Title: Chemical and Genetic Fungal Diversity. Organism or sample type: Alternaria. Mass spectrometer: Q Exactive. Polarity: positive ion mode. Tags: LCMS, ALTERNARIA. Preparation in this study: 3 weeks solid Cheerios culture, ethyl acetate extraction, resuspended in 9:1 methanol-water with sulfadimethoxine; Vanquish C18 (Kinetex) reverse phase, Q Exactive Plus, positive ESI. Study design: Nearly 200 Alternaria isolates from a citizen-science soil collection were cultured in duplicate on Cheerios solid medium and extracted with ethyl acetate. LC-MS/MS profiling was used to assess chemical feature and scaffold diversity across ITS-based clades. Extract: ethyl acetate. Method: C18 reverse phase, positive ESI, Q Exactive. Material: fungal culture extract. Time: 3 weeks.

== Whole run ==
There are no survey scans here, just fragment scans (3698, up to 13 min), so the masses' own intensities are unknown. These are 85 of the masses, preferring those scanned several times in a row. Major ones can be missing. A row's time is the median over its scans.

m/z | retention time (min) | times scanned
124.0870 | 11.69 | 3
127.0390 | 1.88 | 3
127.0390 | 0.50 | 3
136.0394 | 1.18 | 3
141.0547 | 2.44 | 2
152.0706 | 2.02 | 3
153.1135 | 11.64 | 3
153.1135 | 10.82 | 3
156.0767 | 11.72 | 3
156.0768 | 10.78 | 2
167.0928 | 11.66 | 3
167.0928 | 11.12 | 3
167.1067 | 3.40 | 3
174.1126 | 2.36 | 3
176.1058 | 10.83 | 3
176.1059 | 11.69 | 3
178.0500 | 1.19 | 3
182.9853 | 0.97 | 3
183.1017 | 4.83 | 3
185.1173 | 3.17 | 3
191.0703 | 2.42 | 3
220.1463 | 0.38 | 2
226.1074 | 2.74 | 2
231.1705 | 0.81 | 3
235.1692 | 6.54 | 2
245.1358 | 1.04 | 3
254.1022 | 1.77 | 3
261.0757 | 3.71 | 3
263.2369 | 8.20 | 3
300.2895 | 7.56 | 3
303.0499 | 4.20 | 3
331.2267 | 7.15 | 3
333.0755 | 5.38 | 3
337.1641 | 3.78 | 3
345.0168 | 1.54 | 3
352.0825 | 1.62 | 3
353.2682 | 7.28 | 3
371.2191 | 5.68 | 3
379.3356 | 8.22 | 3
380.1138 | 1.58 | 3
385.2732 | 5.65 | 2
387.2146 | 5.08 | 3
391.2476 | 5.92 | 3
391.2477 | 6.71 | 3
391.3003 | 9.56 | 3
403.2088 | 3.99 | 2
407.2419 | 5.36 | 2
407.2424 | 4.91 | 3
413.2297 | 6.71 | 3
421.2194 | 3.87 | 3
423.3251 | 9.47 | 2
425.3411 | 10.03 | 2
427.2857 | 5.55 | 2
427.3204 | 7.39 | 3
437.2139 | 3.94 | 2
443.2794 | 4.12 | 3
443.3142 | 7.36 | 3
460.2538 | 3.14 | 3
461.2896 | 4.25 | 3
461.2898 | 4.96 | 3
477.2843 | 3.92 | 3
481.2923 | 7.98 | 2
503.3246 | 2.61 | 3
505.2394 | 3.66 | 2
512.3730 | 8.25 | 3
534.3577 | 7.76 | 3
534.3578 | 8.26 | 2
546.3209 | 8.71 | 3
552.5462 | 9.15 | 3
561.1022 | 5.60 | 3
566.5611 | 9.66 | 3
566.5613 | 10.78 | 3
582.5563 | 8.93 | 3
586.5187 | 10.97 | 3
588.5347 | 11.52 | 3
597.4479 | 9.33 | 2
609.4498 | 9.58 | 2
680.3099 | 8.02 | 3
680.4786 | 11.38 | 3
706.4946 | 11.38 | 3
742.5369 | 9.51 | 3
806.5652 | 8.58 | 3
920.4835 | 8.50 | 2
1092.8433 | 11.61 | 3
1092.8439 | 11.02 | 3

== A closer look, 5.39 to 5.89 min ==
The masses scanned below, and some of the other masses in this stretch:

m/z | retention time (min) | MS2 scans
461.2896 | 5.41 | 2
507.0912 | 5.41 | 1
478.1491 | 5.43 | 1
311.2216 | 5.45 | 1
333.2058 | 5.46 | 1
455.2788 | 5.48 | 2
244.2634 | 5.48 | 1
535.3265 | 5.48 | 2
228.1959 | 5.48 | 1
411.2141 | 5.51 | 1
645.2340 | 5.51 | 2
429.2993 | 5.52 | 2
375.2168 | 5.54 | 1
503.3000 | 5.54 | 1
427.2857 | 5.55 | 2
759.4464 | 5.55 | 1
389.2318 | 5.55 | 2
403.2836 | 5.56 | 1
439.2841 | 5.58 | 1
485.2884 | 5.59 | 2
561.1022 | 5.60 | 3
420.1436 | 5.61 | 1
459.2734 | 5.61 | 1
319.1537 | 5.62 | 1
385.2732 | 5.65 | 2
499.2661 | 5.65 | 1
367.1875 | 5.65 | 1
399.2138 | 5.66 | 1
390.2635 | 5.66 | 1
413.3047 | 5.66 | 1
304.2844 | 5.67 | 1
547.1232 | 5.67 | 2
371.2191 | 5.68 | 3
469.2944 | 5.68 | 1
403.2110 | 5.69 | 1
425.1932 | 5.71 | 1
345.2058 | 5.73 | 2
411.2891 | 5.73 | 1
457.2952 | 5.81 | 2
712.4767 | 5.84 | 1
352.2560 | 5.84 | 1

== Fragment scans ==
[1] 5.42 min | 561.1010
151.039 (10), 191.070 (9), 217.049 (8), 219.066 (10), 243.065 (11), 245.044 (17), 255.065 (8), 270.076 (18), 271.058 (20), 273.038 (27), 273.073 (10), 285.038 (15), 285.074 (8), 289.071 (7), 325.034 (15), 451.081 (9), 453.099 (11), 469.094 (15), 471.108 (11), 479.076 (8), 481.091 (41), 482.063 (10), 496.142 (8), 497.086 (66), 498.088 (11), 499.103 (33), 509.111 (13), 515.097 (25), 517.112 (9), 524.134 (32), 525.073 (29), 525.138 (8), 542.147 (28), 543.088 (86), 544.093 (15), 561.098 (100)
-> Mass differences fit CO2 to 517.112, CH2O2 to 515.097, CH2O2 + H2O to 497.086. Formula: undetermined. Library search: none.

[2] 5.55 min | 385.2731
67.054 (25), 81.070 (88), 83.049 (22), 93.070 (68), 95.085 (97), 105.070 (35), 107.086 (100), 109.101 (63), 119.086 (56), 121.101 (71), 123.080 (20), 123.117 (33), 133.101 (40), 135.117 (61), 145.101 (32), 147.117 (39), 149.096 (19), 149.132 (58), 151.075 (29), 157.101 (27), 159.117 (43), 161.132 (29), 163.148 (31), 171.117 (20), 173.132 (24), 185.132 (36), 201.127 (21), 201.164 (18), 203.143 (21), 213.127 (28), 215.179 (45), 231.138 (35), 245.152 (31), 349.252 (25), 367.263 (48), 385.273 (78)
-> Ion formula C25H37O3+; adduct and structure open.
Peak formulas, by exact mass:
  m/z 67.054 C5H7+
  m/z 81.070 C6H9+
  m/z 83.049 C5H7O+
  m/z 93.070 C7H9+
  m/z 95.085 C7H11+
  m/z 105.070 C8H9+
  m/z 107.086 C8H11+
  m/z 109.101 C8H13+
  m/z 119.086 C9H11+
  m/z 123.080 C8H11O+
  m/z 123.117 C9H15+
  m/z 133.101 C10H13+
  m/z 135.117 C10H15+
  m/z 145.101 C11H13+
  m/z 147.117 C11H15+
  m/z 149.096 C10H13O+
  m/z 149.132 C11H17+
  m/z 151.075 C9H11O2+
  m/z 157.101 C12H13+
  m/z 159.117 C12H15+
  m/z 161.132 C12H17+
  m/z 163.148 C12H19+
  m/z 171.117 C13H15+
  m/z 173.132 C13H17+
  m/z 185.132 C14H17+
  m/z 201.127 C14H17O+
  m/z 201.164 C15H21+
  m/z 203.143 C14H19O+
  m/z 213.127 C15H17O+
  m/z 215.179 C16H23+
  m/z 231.138 C15H19O2+
  m/z 349.252 C25H33O+ loss of 2 H2O
  m/z 367.263 C25H35O2+ loss of H2O
  m/z 385.273 C25H37O3+ precursor

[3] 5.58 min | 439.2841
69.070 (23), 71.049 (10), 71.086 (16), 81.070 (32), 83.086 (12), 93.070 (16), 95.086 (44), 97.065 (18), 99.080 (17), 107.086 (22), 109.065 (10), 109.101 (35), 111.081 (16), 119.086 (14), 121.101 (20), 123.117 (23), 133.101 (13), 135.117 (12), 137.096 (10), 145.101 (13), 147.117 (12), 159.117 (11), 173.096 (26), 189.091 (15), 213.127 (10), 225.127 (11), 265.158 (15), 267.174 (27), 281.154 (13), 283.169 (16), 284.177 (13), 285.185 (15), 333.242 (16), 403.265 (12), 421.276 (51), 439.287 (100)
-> Ion formula C28H39O4+; adduct and structure open.
Peak formulas, by exact mass:
  m/z 69.070 C5H9+
  m/z 71.049 C4H7O+
  m/z 71.086 C5H11+
  m/z 81.070 C6H9+
  m/z 83.086 C6H11+
  m/z 93.070 C7H9+
  m/z 95.086 C7H11+
  m/z 97.065 C6H9O+
  m/z 99.080 C6H11O+
  m/z 107.086 C8H11+
  m/z 109.065 C7H9O+
  m/z 109.101 C8H13+
  m/z 111.081 C7H11O+
  m/z 119.086 C9H11+
  m/z 123.117 C9H15+
  m/z 133.101 C10H13+
  m/z 135.117 C10H15+
  m/z 137.096 C9H13O+
  m/z 145.101 C11H13+
  m/z 147.117 C11H15+
  m/z 159.117 C12H15+
  m/z 173.096 C12H13O+
  m/z 189.091 C12H13O2+
  m/z 213.127 C15H17O+
  m/z 225.127 C16H17O+
  m/z 265.158 C19H21O+
  m/z 267.174 C19H23O+
  m/z 281.154 C19H21O2+
  m/z 283.169 C19H23O2+
  m/z 284.177 C19H24O2+•
  m/z 285.185 C19H25O2+
  m/z 333.242 C21H33O3+
  m/z 439.287 C28H39O4+ precursor

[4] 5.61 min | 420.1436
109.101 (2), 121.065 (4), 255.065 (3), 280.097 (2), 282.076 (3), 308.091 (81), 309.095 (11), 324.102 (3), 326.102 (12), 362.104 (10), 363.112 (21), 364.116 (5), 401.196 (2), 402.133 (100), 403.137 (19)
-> Likely formula C24H21NO6 ([M+H]+, ion C24H22NO6+).
Peak formulas, by exact mass:
  m/z 121.065 C8H9O+
  m/z 308.091 C18H14NO4+
  m/z 326.102 C18H16NO5+ loss of C6H6O
  m/z 402.133 C24H20NO5+ loss of H2O

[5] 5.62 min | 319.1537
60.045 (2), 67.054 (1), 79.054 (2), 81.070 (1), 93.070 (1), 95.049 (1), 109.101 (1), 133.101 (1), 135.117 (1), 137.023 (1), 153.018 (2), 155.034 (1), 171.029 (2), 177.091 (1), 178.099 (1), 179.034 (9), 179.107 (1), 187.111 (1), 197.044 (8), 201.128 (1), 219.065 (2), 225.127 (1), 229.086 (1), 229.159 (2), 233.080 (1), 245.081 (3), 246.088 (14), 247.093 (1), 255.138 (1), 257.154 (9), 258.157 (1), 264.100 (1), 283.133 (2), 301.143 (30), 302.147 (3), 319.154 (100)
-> Ion formula C18H23O5+; adduct and structure open. Possibly formed in the source.
Peak formulas, by exact mass:
  m/z 79.054 C6H7+
  m/z 153.018 C7H5O4+
  m/z 171.029 C7H7O5+
  m/z 177.091 C11H13O2+
  m/z 179.034 C9H7O4+
  m/z 197.044 C9H9O5+
  m/z 201.128 C14H17O+
  m/z 219.065 C12H11O4+
  m/z 229.159 C16H21O+ loss of C2H2O4
  m/z 245.081 C14H13O4+ loss of C4H10O
  m/z 246.088 C14H14O4+•
  m/z 257.154 C17H21O2+ loss of CH2O3
  m/z 283.133 C18H19O3+ loss of 2 H2O
  m/z 301.143 C18H21O4+ loss of H2O
  m/z 319.154 C18H23O5+ precursor

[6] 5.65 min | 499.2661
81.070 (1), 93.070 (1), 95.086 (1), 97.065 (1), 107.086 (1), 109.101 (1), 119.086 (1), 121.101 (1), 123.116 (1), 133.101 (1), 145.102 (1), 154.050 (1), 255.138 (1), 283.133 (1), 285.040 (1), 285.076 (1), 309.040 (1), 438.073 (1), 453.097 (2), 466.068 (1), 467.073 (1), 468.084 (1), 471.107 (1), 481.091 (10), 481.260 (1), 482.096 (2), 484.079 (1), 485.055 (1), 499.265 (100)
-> Ion formula probably C27H40NaO7+. This scan alone may not settle the call.

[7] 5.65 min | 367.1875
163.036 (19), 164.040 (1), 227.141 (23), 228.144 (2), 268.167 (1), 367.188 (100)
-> Likely formula C21H28O4 ([M+Na]+, ion C21H28NaO4+).
Chance of each structure for C21H28O4 [M+Na]+:
  CC1CC(=O)C2=C(O1)OC1(C)CCC3C(C)(C)C=CC(=O)C3(C)C1C2: 16%
  CC1CC2=C(CC3C(C)(CCC4C(C)(C)C=CC(=O)C43C)O2)C(=O)O1: 9%
  CC(C=O)=CCCC(C)C1=CCC2(C)OC3=C(CC12)C(=O)CCC3O: 5%
  something else: 70%
Peak formulas, by exact mass:
  m/z 163.036 C7H8NaO3+
  m/z 227.141 C14H20NaO+
  m/z 367.188 C21H28NaO4+ precursor

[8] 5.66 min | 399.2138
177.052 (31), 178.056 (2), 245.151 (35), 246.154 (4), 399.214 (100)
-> Likely formula C22H32O5 ([M+Na]+, ion C22H32NaO5+).
Peak formulas, by exact mass:
  m/z 177.052 C8H10NaO3+
  m/z 245.151 C14H22NaO2+
  m/z 399.214 C22H32NaO5+ precursor

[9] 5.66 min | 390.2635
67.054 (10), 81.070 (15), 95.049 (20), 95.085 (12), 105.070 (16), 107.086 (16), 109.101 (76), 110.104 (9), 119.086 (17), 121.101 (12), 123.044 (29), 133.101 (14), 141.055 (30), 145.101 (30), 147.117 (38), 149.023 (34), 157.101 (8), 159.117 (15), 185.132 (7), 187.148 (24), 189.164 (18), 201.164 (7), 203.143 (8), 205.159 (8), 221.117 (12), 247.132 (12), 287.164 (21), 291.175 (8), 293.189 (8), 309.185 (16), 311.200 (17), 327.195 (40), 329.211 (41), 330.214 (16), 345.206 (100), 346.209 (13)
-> Ion formula C23H36NO4+; adduct and structure open.
Peak formulas, by exact mass:
  m/z 67.054 C5H7+
  m/z 81.070 C6H9+
  m/z 95.049 C6H7O+
  m/z 95.085 C7H11+
  m/z 105.070 C8H9+
  m/z 107.086 C8H11+
  m/z 109.101 C8H13+
  m/z 119.086 C9H11+
  m/z 123.044 C7H7O2+
  m/z 133.101 C10H13+
  m/z 141.055 C7H9O3+
  m/z 145.101 C11H13+
  m/z 147.117 C11H15+
  m/z 149.023 C8H5O3+
  m/z 157.101 C12H13+
  m/z 159.117 C12H15+
  m/z 185.132 C14H17+
  m/z 187.148 C14H19+
  m/z 189.164 C14H21+
  m/z 201.164 C15H21+
  m/z 203.143 C14H19O+
  m/z 205.159 C14H21O+
  m/z 221.117 C13H17O3+
  m/z 247.132 C15H19O3+
  m/z 287.164 C18H23O3+
  m/z 291.175 C21H23O+
  m/z 293.189 C21H25O+
  m/z 309.185 C21H25O2+
  m/z 311.200 C21H27O2+
  m/z 327.195 C21H27O3+
  m/z 329.211 C21H29O3+ loss of C2H7NO
  m/z 345.206 C21H29O4+ loss of C2H7N

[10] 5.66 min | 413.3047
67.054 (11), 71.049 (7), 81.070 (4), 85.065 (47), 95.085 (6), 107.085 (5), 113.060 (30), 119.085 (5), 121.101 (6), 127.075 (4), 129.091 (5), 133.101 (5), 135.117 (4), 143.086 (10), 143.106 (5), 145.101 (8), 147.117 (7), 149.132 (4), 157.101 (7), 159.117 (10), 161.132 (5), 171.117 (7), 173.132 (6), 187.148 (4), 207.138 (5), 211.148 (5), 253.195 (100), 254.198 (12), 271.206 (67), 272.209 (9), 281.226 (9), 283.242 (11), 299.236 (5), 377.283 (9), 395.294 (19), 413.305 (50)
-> Ion formula C27H41O3+; adduct and structure open. Likely class: Steroids and steroid derivatives.
Peak formulas, by exact mass:
  m/z 67.054 C5H7+
  m/z 71.049 C4H7O+
  m/z 81.070 C6H9+
  m/z 85.065 C5H9O+
  m/z 95.085 C7H11+
  m/z 107.085 C8H11+
  m/z 113.060 C6H9O2+
  m/z 119.085 C9H11+
  m/z 129.091 C7H13O2+
  m/z 133.101 C10H13+
  m/z 143.086 C11H11+
  m/z 143.106 C8H15O2+
  m/z 145.101 C11H13+
  m/z 147.117 C11H15+
  m/z 149.132 C11H17+
  m/z 157.101 C12H13+
  m/z 159.117 C12H15+
  m/z 161.132 C12H17+
  m/z 171.117 C13H15+
  m/z 173.132 C13H17+
  m/z 187.148 C14H19+
  m/z 207.138 C13H19O2+
  m/z 211.148 C16H19+
  m/z 253.195 C19H25+
  m/z 271.206 C19H27O+
  m/z 281.226 C21H29+
  m/z 283.242 C21H31+
  m/z 299.236 C21H31O+
  m/z 377.283 C27H37O+ loss of 2 H2O
  m/z 395.294 C27H39O2+ loss of H2O
  m/z 413.305 C27H41O3+ precursor

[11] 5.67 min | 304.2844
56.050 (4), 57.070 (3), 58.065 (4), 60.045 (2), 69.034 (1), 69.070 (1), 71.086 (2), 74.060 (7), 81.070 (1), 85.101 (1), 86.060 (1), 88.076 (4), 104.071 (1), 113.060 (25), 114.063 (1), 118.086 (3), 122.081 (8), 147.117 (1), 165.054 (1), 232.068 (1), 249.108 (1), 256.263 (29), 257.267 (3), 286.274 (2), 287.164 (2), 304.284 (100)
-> Ion formula C17H38NO3+; adduct and structure open. Likely class: Organonitrogen compounds.
Peak formulas, by exact mass:
  m/z 56.050 C3H6N+
  m/z 57.070 C4H9+
  m/z 58.065 C3H8N+
  m/z 60.045 C2H6NO+
  m/z 71.086 C5H11+
  m/z 74.060 C3H8NO+
  m/z 85.101 C6H13+
  m/z 86.060 C4H8NO+
  m/z 88.076 C4H10NO+
  m/z 113.060 C6H9O2+
  m/z 118.086 C5H12NO2+
  m/z 122.081 C4H12NO3+
  m/z 256.263 C16H34NO+ loss of CH4O2
  m/z 286.274 C17H36NO2+ loss of H2O
  m/z 304.284 C17H38NO3+ precursor

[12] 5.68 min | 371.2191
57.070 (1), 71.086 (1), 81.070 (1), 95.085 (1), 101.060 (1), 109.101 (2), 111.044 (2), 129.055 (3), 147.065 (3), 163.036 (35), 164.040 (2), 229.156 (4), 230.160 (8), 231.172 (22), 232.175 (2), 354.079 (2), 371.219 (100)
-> Likely formula C21H32O4 ([M+Na]+, ion C21H32NaO4+).
Peak formulas, by exact mass:
  m/z 109.101 C8H13+
  m/z 111.044 C6H7O2+
  m/z 129.055 C6H9O3+
  m/z 147.065 C6H11O4+
  m/z 163.036 C7H8NaO3+
  m/z 229.156 C14H22NaO+
  m/z 231.172 C14H24NaO+
  m/z 371.219 C21H32NaO4+ precursor

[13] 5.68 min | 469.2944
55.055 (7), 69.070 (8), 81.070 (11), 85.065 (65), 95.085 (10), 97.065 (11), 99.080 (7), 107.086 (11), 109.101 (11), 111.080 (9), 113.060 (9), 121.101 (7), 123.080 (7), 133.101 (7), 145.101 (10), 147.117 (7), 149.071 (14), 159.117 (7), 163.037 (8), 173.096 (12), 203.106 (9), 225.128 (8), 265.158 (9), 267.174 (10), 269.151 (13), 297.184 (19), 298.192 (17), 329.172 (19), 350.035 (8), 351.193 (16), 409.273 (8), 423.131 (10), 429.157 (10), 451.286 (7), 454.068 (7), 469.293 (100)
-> Ion formula probably C29H41O5+. This ion alone may not settle the call.
Peak formulas, by exact mass:
  m/z 55.055 C4H7+
  m/z 69.070 C5H9+
  m/z 81.070 C6H9+
  m/z 85.065 C5H9O+
  m/z 95.085 C7H11+
  m/z 97.065 C6H9O+
  m/z 99.080 C6H11O+
  m/z 107.086 C8H11+
  m/z 109.101 C8H13+
  m/z 111.080 C7H11O+
  m/z 113.060 C6H9O2+
  m/z 123.080 C8H11O+
  m/z 133.101 C10H13+
  m/z 145.101 C11H13+
  m/z 147.117 C11H15+
  m/z 159.117 C12H15+
  m/z 173.096 C12H13O+
  m/z 203.106 C13H15O2+
  m/z 225.128 C16H17O+
  m/z 265.158 C19H21O+
  m/z 267.174 C19H23O+
  m/z 297.184 C20H25O2+
  m/z 298.192 C20H26O2+•
  m/z 409.273 C27H37O3+ loss of C2H4O2
  m/z 469.293 C29H41O5+ precursor

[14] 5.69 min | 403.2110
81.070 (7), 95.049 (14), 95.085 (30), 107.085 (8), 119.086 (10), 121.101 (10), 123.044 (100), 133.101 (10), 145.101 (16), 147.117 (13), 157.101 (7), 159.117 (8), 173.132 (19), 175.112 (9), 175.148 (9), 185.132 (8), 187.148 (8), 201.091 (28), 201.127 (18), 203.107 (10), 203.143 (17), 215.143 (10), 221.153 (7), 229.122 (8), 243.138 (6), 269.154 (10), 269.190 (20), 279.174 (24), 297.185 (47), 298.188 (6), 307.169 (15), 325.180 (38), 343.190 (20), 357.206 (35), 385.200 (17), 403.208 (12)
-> Ion formula C23H31O6+; adduct and structure open. Likely class: Prenol lipids.
Peak formulas, by exact mass:
  m/z 81.070 C6H9+
  m/z 95.049 C6H7O+
  m/z 95.085 C7H11+
  m/z 107.085 C8H11+
  m/z 119.086 C9H11+
  m/z 123.044 C7H7O2+
  m/z 133.101 C10H13+
  m/z 145.101 C11H13+
  m/z 147.117 C11H15+
  m/z 157.101 C12H13+
  m/z 159.117 C12H15+
  m/z 173.132 C13H17+
  m/z 175.112 C12H15O+
  m/z 175.148 C13H19+
  m/z 185.132 C14H17+
  m/z 187.148 C14H19+
  m/z 201.091 C13H13O2+
  m/z 201.127 C14H17O+
  m/z 203.107 C13H15O2+
  m/z 203.143 C14H19O+
  m/z 215.143 C15H19O+
  m/z 221.153 C14H21O2+
  m/z 229.122 C15H17O2+
  m/z 243.138 C16H19O2+
  m/z 269.154 C18H21O2+
  m/z 269.190 C19H25O+
  m/z 279.174 C20H23O+
  m/z 297.185 C20H25O2+
  m/z 307.169 C21H23O2+
  m/z 325.180 C21H25O3+ loss of C2H6O3
  m/z 343.190 C21H27O4+ loss of C2H4O2
  m/z 357.206 C22H29O4+ loss of CH2O2
  m/z 385.200 C23H29O5+ loss of H2O
  m/z 403.208 C23H31O6+ precursor

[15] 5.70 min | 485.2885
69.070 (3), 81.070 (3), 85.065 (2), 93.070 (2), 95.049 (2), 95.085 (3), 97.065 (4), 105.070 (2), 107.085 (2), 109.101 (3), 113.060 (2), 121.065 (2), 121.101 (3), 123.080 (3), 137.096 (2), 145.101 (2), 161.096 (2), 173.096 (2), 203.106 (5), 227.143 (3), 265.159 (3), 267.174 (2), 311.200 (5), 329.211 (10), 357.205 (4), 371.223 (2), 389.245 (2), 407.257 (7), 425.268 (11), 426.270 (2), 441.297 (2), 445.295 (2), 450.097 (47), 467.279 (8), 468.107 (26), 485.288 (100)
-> Ion formula probably C29H41O6+. This scan alone may not settle the call.

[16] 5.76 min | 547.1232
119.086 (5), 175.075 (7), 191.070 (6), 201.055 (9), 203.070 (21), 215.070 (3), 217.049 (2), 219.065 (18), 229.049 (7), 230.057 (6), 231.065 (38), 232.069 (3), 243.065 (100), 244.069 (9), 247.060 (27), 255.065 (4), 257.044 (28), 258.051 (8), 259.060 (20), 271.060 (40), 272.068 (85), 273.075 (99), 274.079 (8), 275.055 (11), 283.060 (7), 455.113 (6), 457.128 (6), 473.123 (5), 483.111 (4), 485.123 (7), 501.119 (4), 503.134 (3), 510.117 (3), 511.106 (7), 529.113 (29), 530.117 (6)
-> Ion formula C29H23O11+; adduct and structure open.
Peak formulas, by exact mass:
  m/z 119.086 C9H11+
  m/z 175.075 C11H11O2+
  m/z 191.070 C11H11O3+
  m/z 201.055 C12H9O3+
  m/z 203.070 C12H11O3+
  m/z 219.065 C12H11O4+
  m/z 229.049 C13H9O4+
  m/z 231.065 C13H11O4+
  m/z 243.065 C14H11O4+
  m/z 247.060 C13H11O5+
  m/z 255.065 C15H11O4+
  m/z 257.044 C14H9O5+
  m/z 259.060 C14H11O5+
  m/z 271.060 C15H11O5+
  m/z 272.068 C15H12O5+•
  m/z 273.075 C15H13O5+
  m/z 275.055 C14H11O6+
  m/z 283.060 C16H11O5+
  m/z 455.113 C27H19O7+ loss of C2H4O4
  m/z 457.128 C27H21O7+ loss of C2H2O4
  m/z 473.123 C27H21O8+ loss of C2H2O3
  m/z 485.123 C28H21O8+ loss of CH2O3
  m/z 529.113 C29H21O10+ loss of H2O

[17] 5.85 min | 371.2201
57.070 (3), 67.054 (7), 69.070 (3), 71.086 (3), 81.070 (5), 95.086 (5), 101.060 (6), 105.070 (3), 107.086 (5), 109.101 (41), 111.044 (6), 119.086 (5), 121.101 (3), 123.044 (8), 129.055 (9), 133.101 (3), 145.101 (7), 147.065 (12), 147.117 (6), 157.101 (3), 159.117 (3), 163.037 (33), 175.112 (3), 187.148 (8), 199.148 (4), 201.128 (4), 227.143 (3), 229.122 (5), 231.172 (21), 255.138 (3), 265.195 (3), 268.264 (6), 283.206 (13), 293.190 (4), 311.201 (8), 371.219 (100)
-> Ion formula probably C21H32NaO4+.
Peak formulas, by exact mass:
  m/z 57.070 C4H9+
  m/z 67.054 C5H7+
  m/z 69.070 C5H9+
  m/z 71.086 C5H11+
  m/z 81.070 C6H9+
  m/z 95.086 C7H11+
  m/z 101.060 C5H9O2+
  m/z 105.070 C8H9+
  m/z 107.086 C8H11+
  m/z 109.101 C8H13+
  m/z 111.044 C6H7O2+
  m/z 119.086 C9H11+
  m/z 123.044 C7H7O2+
  m/z 129.055 C6H9O3+
  m/z 133.101 C10H13+
  m/z 145.101 C11H13+
  m/z 147.065 C6H11O4+
  m/z 147.117 C11H15+
  m/z 157.101 C12H13+
  m/z 159.117 C12H15+
  m/z 163.037 C7H8NaO3+
  m/z 175.112 C12H15O+
  m/z 187.148 C14H19+
  m/z 199.148 C15H19+
  m/z 201.128 C14H17O+
  m/z 227.143 C16H19O+
  m/z 229.122 C15H17O2+
  m/z 231.172 C14H24NaO+
  m/z 265.195 C20H25+
  m/z 283.206 C20H27O+
  m/z 293.190 C21H25O+
  m/z 311.201 C21H27O2+
  m/z 371.219 C21H32NaO4+ precursor

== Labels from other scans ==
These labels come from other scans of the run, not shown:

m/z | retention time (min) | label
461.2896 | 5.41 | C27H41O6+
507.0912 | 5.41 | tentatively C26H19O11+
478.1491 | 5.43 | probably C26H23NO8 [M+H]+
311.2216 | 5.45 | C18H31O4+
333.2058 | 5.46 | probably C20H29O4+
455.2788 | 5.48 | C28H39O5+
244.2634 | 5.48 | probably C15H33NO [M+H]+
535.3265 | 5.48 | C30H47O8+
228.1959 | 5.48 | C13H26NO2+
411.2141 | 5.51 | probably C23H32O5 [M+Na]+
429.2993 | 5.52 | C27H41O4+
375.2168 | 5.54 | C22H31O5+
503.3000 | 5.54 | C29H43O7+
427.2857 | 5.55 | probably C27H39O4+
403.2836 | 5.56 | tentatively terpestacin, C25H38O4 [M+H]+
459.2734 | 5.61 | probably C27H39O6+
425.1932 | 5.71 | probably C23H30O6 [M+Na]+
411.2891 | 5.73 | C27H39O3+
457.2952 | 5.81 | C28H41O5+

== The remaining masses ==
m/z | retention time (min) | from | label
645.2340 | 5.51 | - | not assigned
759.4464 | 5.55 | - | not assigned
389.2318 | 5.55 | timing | probably [M+H]+ of the molecule that gives 411.2141 (C23H32O5)
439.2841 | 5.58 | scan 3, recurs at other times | C28H39O4+ (perhaps background, or a peak's tail)
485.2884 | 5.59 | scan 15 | tentatively C29H41O6+
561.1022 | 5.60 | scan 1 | not assigned
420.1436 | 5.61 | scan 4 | probably C24H21NO6 [M+H]+
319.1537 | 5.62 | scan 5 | C18H23O5+
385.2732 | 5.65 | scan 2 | C25H37O3+
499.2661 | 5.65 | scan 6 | tentatively C27H40NaO7+
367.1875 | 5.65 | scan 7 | probably C21H28O4 [M+Na]+
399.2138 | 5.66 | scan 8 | probably C22H32O5 [M+Na]+
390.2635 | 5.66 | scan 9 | C23H36NO4+
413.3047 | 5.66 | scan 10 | C27H41O3+
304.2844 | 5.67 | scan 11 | C17H38NO3+
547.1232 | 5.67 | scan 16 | C29H23O11+
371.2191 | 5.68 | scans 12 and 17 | probably C21H32O4 [M+Na]+
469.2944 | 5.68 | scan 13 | tentatively C29H41O5+
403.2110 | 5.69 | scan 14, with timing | probably [M+H]+ of the molecule that gives 425.1932 (C23H30O6)
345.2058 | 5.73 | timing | probably [M+H]+ of the molecule that gives 367.1875 (C21H28O4)
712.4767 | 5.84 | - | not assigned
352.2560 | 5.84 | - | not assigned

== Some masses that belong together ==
- At 5.51 min, 2 masses probably come from one molecule, C23H32O5: 411.2141 [M+Na]+ and 389.2318 [M+H]+.
- At 5.65 min, 2 masses probably come from one molecule, C21H28O4: 367.1875 [M+Na]+ and 345.2058 [M+H]+.
- At 5.71 min, 2 masses probably come from one molecule, C23H30O6: 425.1932 [M+Na]+ and 403.2110 [M+H]+.